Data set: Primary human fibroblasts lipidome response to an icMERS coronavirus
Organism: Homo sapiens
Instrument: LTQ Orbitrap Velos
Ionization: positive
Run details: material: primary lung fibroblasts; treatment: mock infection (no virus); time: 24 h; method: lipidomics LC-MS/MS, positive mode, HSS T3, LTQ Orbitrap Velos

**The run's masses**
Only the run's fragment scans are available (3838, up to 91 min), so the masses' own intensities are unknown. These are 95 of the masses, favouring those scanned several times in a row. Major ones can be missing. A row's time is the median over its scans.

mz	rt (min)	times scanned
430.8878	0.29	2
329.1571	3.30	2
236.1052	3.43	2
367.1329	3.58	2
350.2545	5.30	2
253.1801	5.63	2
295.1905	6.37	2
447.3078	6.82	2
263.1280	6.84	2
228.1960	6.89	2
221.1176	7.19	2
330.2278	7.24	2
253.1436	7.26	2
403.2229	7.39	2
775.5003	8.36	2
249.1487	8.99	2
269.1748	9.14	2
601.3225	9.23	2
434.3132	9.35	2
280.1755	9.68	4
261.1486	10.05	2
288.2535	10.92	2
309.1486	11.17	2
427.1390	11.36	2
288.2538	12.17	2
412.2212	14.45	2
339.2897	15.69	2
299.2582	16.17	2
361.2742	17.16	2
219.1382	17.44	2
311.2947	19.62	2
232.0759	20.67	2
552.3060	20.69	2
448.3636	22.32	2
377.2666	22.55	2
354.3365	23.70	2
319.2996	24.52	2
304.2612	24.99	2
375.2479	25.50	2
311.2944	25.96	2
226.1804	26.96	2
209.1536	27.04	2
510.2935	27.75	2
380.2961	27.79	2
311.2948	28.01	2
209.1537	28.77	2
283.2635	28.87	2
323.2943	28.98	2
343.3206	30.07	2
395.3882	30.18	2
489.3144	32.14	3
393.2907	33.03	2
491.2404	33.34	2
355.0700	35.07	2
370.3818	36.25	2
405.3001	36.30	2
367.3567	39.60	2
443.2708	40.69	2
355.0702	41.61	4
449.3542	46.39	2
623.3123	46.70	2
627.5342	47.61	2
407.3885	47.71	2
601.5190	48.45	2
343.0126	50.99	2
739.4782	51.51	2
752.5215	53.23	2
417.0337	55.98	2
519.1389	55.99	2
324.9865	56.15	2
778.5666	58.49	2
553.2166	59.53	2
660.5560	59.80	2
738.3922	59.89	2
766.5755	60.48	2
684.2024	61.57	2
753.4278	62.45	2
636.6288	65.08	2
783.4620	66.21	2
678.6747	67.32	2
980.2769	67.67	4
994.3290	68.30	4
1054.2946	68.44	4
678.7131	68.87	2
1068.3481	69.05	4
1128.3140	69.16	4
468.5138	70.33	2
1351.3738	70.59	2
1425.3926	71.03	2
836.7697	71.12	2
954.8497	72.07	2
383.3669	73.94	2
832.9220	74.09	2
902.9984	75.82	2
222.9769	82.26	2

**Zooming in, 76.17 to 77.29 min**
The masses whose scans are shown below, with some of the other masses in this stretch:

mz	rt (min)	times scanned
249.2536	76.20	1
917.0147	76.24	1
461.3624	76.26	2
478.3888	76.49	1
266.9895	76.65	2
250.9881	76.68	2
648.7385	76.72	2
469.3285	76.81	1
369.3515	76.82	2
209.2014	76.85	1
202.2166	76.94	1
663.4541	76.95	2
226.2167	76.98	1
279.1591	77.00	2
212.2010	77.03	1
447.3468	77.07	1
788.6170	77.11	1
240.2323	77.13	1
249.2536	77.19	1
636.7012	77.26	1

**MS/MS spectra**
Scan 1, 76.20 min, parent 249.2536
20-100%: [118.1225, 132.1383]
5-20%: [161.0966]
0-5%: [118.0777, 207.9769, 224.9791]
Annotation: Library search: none. No confident formula. Low-mass fragments fit 132.1383 C7H18NO+, 118.1225 C6H16NO+.

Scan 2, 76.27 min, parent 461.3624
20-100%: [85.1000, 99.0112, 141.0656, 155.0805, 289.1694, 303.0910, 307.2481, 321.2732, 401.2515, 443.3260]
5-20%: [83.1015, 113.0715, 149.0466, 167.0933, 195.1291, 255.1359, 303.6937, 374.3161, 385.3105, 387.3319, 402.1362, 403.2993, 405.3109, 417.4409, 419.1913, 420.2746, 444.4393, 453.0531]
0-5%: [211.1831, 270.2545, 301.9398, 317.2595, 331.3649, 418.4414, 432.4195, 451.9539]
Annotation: Ion formula probably C29H49O4+. This scan alone may not settle the call. Some main peaks are unassigned, so the spectrum may be mixed.

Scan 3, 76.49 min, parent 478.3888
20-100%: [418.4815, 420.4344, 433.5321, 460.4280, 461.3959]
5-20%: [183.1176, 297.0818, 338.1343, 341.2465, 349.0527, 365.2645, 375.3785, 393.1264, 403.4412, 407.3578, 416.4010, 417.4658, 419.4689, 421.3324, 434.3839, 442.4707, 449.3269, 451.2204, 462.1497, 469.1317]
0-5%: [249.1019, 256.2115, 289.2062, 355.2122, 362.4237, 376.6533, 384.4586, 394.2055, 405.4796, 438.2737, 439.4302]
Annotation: Ion formula probably C29H52NO4+. Some main peaks are unassigned, so the spectrum may be mixed.

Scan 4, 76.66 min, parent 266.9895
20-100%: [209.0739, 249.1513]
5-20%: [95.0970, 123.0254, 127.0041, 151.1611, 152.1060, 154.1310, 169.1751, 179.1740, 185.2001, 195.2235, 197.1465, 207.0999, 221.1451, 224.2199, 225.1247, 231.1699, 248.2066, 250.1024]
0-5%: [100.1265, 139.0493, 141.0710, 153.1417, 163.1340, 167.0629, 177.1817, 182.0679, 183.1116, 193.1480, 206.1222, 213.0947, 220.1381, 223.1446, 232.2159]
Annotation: Likely inorganic or metal-containing ion. This scan alone may not settle the call. Confidence 0.78.

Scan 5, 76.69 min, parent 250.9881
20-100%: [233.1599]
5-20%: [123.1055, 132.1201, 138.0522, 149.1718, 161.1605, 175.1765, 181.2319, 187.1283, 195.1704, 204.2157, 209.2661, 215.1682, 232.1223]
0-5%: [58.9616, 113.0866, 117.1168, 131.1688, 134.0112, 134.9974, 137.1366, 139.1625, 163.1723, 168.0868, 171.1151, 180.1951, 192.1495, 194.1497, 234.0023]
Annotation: Likely inorganic or metal-containing ion. This scan alone may not settle the call. Confidence 0.78.

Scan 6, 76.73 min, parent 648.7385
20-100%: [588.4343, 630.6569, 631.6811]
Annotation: Ion formula probably C45H94N+.

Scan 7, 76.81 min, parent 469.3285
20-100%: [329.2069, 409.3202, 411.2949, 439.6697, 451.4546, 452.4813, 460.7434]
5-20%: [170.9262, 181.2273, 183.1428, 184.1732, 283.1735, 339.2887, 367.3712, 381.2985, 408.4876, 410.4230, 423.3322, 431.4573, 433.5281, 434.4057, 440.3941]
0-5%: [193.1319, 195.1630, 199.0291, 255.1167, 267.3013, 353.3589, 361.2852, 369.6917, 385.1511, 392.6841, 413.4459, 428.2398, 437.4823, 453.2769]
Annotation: Ion formula probably C28H46NaO4+. This scan alone may not settle the call. Some main peaks are unassigned, so the spectrum may be mixed.

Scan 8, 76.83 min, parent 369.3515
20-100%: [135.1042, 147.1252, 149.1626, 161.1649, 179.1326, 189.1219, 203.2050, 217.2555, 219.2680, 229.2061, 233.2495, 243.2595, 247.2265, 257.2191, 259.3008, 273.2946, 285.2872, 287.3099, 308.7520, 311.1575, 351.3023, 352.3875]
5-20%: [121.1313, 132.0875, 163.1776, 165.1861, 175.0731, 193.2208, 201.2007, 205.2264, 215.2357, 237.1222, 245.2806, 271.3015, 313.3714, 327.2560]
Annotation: Ion formula C27H45+; adduct and structure open. This scan alone may not settle the call. Some main peaks are unassigned, so the spectrum may be mixed.

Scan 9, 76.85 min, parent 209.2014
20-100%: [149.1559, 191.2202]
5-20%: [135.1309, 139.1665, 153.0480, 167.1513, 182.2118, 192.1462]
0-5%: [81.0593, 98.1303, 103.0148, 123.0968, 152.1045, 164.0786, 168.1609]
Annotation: Ion formula C13H25N2+; adduct and structure open. This scan alone may not settle the call. Some main peaks are unassigned, so the spectrum may be mixed.

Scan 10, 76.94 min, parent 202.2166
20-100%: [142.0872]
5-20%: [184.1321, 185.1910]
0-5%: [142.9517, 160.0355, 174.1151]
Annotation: Ion formula C12H28NO+; adduct and structure open. Some main peaks are unassigned, so the spectrum may be mixed.

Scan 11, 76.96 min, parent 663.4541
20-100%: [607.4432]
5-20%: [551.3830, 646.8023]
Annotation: Ion formula C42H64O4P+; adduct and structure open. This scan alone may not settle the call. Some main peaks are unassigned, so the spectrum may be mixed.

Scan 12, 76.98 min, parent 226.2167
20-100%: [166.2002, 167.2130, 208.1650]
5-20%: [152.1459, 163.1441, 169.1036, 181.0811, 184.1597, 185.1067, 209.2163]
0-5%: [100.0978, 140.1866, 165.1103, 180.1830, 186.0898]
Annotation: Ion formula probably C14H28NO+. This scan alone may not settle the call. Some main peaks are unassigned, so the spectrum may be mixed.

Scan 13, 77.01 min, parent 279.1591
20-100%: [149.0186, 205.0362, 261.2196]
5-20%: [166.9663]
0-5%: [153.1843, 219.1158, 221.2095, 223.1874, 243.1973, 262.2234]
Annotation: Ion formula C16H23O4+; adduct and structure open. This scan alone may not settle the call. Some main peaks are unassigned, so the spectrum may be mixed.

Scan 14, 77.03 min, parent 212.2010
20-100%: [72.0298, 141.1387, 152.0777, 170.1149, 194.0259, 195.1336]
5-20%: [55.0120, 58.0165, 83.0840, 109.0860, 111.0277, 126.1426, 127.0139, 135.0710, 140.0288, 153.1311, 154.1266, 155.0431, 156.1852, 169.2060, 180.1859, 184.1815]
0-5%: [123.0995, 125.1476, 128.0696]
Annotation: Ion formula probably C13H26NO+. Some main peaks are unassigned, so the spectrum may be mixed.

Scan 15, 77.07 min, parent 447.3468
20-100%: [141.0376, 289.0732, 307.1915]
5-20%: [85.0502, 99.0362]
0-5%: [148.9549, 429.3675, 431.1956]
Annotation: Ion formula probably C28H47O4+. Some main peaks are unassigned, so the spectrum may be mixed.

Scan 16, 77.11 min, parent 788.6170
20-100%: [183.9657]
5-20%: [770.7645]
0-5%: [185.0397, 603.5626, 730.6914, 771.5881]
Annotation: Ion formula probably C44H87NO8P+. This scan alone may not settle the call.

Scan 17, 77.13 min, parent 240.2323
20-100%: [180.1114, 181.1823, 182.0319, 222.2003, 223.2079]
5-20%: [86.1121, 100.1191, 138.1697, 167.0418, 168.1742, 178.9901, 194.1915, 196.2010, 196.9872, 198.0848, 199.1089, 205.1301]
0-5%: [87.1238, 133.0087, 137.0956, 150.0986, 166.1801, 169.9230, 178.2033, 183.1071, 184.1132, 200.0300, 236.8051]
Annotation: Ion formula probably C15H30NO+. Some main peaks are unassigned, so the spectrum may be mixed.

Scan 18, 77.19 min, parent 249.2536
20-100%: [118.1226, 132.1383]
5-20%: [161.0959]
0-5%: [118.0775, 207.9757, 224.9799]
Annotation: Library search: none. No confident formula. Low-mass fragments fit 132.1383 C7H18NO+, 118.1226 C6H16NO+.

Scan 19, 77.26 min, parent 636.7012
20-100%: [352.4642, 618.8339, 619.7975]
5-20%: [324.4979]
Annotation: Ion formula probably C43H90NO+. This scan alone may not settle the call.

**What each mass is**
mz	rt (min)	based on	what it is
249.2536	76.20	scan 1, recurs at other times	unknown (perhaps background, or a peak's tail)
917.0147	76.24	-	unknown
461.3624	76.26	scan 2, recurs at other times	tentatively C29H49O4+ (the spectrum may be mixed) (perhaps background, or a peak's tail)
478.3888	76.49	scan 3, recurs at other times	tentatively C29H52NO4+ (the spectrum may be mixed) (perhaps background, or a peak's tail)
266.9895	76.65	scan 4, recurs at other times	probably an inorganic or metal-containing ion (perhaps background, or a peak's tail)
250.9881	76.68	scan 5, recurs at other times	probably an inorganic or metal-containing ion (perhaps background, or a peak's tail)
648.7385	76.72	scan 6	tentatively C45H94N+
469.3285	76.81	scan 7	tentatively C28H46NaO4+ (the spectrum may be mixed)
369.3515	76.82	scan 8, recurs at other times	probably C27H45+ (the spectrum may be mixed) (perhaps background, or a peak's tail)
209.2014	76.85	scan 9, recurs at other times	probably C13H25N2+ (the spectrum may be mixed) (perhaps background, or a peak's tail)
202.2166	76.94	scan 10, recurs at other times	probably C12H28NO+ (the spectrum may be mixed) (perhaps background, or a peak's tail)
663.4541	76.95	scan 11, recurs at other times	probably C42H64O4P+ (the spectrum may be mixed) (perhaps background, or a peak's tail)
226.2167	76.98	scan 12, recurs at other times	tentatively C14H28NO+ (the spectrum may be mixed) (perhaps background, or a peak's tail)
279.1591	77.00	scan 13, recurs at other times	probably C16H23O4+ (the spectrum may be mixed) (perhaps background, or a peak's tail)
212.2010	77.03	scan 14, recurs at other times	tentatively C13H26NO+ (the spectrum may be mixed) (perhaps background, or a peak's tail)
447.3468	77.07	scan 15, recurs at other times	tentatively C28H47O4+ (the spectrum may be mixed) (perhaps background, or a peak's tail)
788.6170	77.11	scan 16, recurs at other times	tentatively C44H87NO8P+ (perhaps background, or a peak's tail)
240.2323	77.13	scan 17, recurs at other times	tentatively C15H30NO+ (the spectrum may be mixed) (perhaps background, or a peak's tail)
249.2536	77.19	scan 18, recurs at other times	unknown (perhaps background, or a peak's tail)
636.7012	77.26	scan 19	tentatively C43H90NO+